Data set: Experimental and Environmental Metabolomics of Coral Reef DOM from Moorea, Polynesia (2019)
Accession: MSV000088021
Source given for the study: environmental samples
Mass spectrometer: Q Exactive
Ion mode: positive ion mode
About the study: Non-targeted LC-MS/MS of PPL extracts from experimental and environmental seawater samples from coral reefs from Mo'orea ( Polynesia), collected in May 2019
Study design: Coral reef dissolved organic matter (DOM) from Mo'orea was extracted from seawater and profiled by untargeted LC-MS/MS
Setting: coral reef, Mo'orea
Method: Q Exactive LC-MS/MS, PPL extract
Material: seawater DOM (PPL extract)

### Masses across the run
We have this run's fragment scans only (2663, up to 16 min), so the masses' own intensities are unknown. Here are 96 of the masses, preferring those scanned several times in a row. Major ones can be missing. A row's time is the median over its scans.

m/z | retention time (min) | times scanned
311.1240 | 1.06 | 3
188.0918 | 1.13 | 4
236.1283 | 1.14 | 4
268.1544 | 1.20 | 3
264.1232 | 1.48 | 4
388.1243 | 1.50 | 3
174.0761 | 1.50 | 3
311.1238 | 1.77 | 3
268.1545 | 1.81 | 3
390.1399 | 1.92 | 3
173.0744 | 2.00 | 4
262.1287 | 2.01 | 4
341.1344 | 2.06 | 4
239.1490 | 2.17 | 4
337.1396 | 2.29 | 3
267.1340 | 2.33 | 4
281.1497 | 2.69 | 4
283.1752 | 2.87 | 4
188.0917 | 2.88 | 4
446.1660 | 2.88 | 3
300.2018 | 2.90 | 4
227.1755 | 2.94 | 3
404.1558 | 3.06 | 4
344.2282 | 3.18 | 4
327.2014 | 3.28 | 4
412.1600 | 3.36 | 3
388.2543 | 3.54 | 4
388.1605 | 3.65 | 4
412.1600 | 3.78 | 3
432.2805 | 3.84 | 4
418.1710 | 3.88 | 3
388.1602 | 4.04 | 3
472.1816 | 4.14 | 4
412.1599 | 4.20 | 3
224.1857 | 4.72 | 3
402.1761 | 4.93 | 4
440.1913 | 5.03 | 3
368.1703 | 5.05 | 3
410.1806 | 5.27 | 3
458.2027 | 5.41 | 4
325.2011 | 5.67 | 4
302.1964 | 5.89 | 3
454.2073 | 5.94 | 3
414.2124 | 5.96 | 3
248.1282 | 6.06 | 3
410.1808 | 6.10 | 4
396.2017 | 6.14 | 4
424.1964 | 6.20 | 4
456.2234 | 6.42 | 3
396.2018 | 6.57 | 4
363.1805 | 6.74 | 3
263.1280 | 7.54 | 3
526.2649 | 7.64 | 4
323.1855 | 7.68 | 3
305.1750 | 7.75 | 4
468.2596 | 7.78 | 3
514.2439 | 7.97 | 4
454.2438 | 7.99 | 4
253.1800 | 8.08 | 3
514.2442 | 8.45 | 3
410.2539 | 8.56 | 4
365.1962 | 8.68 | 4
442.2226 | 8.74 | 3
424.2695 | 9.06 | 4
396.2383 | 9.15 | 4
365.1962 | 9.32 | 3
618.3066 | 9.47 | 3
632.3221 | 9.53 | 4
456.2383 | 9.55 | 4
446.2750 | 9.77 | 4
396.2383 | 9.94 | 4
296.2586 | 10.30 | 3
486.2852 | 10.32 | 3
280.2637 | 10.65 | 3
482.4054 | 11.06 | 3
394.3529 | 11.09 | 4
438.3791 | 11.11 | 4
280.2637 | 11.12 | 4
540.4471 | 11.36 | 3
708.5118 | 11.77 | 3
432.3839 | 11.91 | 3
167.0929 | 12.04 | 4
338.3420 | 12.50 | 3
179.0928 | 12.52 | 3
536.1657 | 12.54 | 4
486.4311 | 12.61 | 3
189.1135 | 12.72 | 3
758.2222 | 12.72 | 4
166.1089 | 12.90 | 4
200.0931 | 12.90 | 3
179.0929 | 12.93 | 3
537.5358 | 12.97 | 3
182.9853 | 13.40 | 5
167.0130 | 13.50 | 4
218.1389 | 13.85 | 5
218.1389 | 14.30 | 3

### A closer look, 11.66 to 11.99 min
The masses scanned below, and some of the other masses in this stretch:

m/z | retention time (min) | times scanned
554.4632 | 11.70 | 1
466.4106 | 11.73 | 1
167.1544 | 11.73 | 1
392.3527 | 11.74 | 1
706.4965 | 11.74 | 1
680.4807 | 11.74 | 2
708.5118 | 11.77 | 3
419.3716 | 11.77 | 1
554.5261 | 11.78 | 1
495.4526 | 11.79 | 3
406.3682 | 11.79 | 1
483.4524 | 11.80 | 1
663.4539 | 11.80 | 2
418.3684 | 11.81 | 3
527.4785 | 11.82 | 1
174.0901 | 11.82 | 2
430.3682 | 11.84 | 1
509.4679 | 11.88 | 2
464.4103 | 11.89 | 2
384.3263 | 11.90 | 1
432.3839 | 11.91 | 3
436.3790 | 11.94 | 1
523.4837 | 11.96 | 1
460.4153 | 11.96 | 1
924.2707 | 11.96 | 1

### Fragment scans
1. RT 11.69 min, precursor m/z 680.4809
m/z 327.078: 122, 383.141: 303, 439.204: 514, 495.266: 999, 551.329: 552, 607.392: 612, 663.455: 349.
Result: [M+NH4]+ of C42H63O4P, probably Tris(2,4-di-tert-butylphenyl)phosphate, CC(C)(C)c1ccc(OP(=O)(Oc2ccc(C(C)(C)C)cc2C(C)(C)C)Oc2ccc(C(C)(C)C)cc2C(C)(C)C)c(C(C)(C)C)c1. Confidence 0.84. Class: Organic phosphoric acids and derivatives.
Chance of each structure for C42H63O4P [M+NH4]+: Tris(2,4-di-tert-butylphenyl)phosphate, CC(C)(C)c1ccc(OP(=O)(Oc2ccc(C(C)(C)C)cc2C(C)(C)C)Oc2ccc(C(C)(C)C)cc2C(C)(C)C)c(C(C)(C)C)c1: 84%; other: 16%
Peak assignments: m/z 663.455 C42H64O4P+ (loss of NH3); m/z 607.392 C38H56O4P+ (loss of C4H11N); m/z 551.329 C34H48O4P+; m/z 495.266 C30H40O4P+; m/z 439.204 C26H32O4P+; m/z 383.141 C22H24O4P+; m/z 327.078 C18H16O4P+

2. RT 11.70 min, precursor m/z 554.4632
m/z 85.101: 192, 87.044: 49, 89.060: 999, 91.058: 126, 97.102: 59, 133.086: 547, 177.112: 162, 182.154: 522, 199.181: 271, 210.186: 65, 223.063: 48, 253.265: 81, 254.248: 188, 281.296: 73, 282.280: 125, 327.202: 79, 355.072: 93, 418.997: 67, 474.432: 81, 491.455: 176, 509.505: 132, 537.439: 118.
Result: Ion formula probably C29H64NO8+. Confidence 0.56.
Peak assignments: m/z 327.202 C14H31O8+; m/z 282.280 C18H36NO+; m/z 254.248 C16H32NO+; m/z 210.186 C13H24NO+; m/z 182.154 C11H20NO+; m/z 97.102 C7H13+; m/z 87.044 C4H7O2+; m/z 85.101 C6H13+

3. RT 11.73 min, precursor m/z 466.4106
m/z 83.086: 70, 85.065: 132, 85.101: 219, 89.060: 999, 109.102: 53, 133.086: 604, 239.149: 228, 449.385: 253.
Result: Tentatively CCCCCCCCCCCCCCCOCCOCCOCCOCCOCCO or a related isomer (C25H52O6, [M+NH4]+). Confidence 0.52. Class: Organooxygen compounds.
Peak assignments: m/z 449.385 C25H53O6+ (loss of NH3); m/z 239.149 C10H23O6+; m/z 109.102 C8H13+; m/z 85.101 C6H13+; m/z 85.065 C5H9O+; m/z 83.086 C6H11+

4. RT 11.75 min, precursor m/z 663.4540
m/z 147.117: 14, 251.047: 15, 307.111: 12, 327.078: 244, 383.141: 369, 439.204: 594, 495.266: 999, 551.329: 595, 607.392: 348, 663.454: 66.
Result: Comes out with scan 1, and the two masses fit one molecule, C42H63O4P, as [M+NH4]+ there and [M+H]+ here. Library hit: Tris(2,4-di-tert-butylphenyl)phosphate; C42H63O4P; [M+H]+; CC(C)(C)c1ccc(OP(=O)(Oc2ccc(C(C)(C)C)cc2C(C)(C)C)Oc2ccc(C(C)(C)C)cc2C(C)(C)C)c(C(C)(C)C)c1. (Organic acids and derivatives > Organic phosphoric acids and derivatives).
Peak assignments: m/z 663.454 C42H64O4P+ (precursor); m/z 607.392 C38H56O4P+ (loss of C4H8); m/z 551.329 C34H48O4P+; m/z 495.266 C30H40O4P+; m/z 439.204 C26H32O4P+; m/z 383.141 C22H24O4P+

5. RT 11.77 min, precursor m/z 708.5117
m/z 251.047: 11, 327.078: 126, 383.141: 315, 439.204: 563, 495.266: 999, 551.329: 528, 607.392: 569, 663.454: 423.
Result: Reads as siloxane background ion. This scan alone may not settle the call. Confidence 0.93.

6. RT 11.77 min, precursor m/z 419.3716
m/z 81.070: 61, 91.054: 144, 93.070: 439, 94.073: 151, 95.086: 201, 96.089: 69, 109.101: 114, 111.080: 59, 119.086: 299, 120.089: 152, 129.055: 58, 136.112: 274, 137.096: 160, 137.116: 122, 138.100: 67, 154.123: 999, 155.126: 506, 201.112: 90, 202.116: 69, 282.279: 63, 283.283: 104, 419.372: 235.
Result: Low-mass fragments fit 154.123 C9H16NO+, 137.096 C9H13O+, 136.112 C9H14N+, 129.055 C6H9O3+, 119.086 C9H11+, 111.080 C7H11O+, 109.101 C8H13+, 95.086 C7H11+, 93.070 C7H9+, 91.054 C7H7+, 81.070 C6H9+.

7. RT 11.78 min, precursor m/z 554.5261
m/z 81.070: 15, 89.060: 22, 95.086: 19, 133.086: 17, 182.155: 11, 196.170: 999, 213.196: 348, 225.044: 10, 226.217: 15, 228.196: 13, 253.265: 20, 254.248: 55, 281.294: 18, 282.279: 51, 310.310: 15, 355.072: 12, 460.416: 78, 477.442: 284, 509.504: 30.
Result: Tentative formulas, best first: C33H68N3O3+, score 0.50. Top candidate: [M+H]+ of C33H67N3O3. Assuming C33H68N3O3+: peaks explained: 477.442 C30H57N2O2+, 282.279 C18H36NO+, 254.248 C16H32NO+, 213.196 C12H25N2O+, 196.170 C12H22NO+.

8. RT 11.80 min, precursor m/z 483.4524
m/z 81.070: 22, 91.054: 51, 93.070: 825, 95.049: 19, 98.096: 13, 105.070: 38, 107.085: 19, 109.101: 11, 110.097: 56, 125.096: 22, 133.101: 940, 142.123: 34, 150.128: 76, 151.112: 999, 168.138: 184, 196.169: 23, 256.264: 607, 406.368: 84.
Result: Ion formula probably C29H59N2O3+. This ion alone may not settle the call. Confidence 0.88.
Peak assignments: m/z 406.368 C26H48NO2+; m/z 256.264 C16H34NO+; m/z 168.138 C10H18NO+; m/z 151.112 C10H15O+; m/z 150.128 C10H16N+; m/z 133.101 C10H13+; m/z 110.097 C7H12N+; m/z 93.070 C7H9+; m/z 91.054 C7H7+

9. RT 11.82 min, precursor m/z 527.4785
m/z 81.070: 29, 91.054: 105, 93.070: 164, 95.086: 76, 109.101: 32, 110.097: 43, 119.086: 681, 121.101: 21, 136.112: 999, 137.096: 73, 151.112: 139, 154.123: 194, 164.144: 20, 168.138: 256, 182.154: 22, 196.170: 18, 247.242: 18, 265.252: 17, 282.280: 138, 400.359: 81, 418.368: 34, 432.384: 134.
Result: Likely formula C31H59NO4 ([M+NH4]+, ion C31H63N2O4+). Confidence 0.71.
Peak assignments: m/z 432.384 C28H50NO2+; m/z 282.280 C18H36NO+; m/z 168.138 C10H18NO+; m/z 154.123 C9H16NO+; m/z 151.112 C10H15O+; m/z 137.096 C9H13O+; m/z 136.112 C9H14N+; m/z 119.086 C9H11+; m/z 110.097 C7H12N+; m/z 95.086 C7H11+; m/z 93.070 C7H9+; m/z 91.054 C7H7+

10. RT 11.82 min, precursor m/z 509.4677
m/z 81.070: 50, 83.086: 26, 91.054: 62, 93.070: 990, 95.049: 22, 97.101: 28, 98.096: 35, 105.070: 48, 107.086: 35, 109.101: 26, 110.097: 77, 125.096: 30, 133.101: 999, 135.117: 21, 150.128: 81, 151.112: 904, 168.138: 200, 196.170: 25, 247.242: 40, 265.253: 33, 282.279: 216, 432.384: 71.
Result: Ion formula probably C31H61N2O3+. This ion alone may not settle the call. Confidence 0.75.
Peak assignments: m/z 432.384 C28H50NO2+; m/z 282.279 C18H36NO+; m/z 168.138 C10H18NO+; m/z 151.112 C10H15O+; m/z 150.128 C10H16N+; m/z 133.101 C10H13+; m/z 110.097 C7H12N+; m/z 105.070 C8H9+; m/z 93.070 C7H9+; m/z 91.054 C7H7+; m/z 81.070 C6H9+

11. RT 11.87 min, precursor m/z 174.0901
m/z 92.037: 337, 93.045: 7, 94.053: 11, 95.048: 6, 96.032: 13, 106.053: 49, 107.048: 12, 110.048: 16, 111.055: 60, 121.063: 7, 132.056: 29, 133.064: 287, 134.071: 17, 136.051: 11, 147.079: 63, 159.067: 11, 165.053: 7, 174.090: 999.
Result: Losses from the precursor: HCN to 147.079. Low-mass fragments fit 132.056 C7H6N3+.

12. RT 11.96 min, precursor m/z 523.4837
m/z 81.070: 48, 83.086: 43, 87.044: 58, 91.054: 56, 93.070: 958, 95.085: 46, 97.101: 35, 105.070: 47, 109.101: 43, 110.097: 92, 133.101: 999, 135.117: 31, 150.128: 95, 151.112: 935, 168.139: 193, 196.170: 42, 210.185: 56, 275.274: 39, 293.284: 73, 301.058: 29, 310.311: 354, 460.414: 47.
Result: Ion formula probably C32H63N2O3+. This ion alone may not settle the call. Confidence 0.67.
Peak assignments: m/z 460.414 C30H54NO2+; m/z 310.311 C20H40NO+; m/z 293.284 C20H37O+; m/z 210.185 C13H24NO+; m/z 196.170 C12H22NO+; m/z 168.139 C10H18NO+; m/z 151.112 C10H15O+; m/z 150.128 C10H16N+; m/z 133.101 C10H13+; m/z 110.097 C7H12N+; m/z 109.101 C8H13+; m/z 105.070 C8H9+; m/z 95.085 C7H11+; m/z 93.070 C7H9+; m/z 91.054 C7H7+; m/z 87.044 C4H7O2+; m/z 83.086 C6H11+; m/z 81.070 C6H9+

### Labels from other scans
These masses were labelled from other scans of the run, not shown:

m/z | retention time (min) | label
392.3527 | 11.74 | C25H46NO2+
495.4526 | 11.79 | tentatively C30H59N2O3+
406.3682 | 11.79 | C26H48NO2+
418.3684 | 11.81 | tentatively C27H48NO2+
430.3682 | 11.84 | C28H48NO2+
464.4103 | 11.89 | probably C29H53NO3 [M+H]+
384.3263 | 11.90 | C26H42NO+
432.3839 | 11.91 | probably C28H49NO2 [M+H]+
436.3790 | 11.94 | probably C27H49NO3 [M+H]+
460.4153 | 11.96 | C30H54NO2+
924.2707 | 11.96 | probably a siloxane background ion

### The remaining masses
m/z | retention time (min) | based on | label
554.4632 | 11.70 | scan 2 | tentatively C29H64NO8+
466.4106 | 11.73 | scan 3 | tentatively CCCCCCCCCCCCCCCOCCOCCOCCOCCOCCO or an isomer, C25H52O6 [M+NH4]+, usually a lab contaminant
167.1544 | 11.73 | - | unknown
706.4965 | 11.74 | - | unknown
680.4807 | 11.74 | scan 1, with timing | probably [M+NH4]+ of the molecule that gives 663.4539 (putatively Tris(2,4-di-tert-butylphenyl)phosphate), usually a lab contaminant
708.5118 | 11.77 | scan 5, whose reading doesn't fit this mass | unknown
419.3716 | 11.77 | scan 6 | unknown
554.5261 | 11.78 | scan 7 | unknown
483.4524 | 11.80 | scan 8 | tentatively C29H59N2O3+
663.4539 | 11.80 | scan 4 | putatively Tris(2,4-di-tert-butylphenyl)phosphate, C42H63O4P [M+H]+, usually a lab contaminant
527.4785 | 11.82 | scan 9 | probably C31H59NO4 [M+NH4]+
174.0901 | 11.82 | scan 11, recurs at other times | unknown (perhaps background, or a peak's tail)
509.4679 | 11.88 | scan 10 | tentatively C31H61N2O3+
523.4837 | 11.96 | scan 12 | tentatively C32H63N2O3+

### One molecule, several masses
- At 11.80 min, 2 masses probably come from one molecule, putatively Tris(2,4-di-tert-butylphenyl)phosphate (C42H63O4P), usually a lab contaminant: 663.4539 [M+H]+ and 680.4807 [M+NH4]+.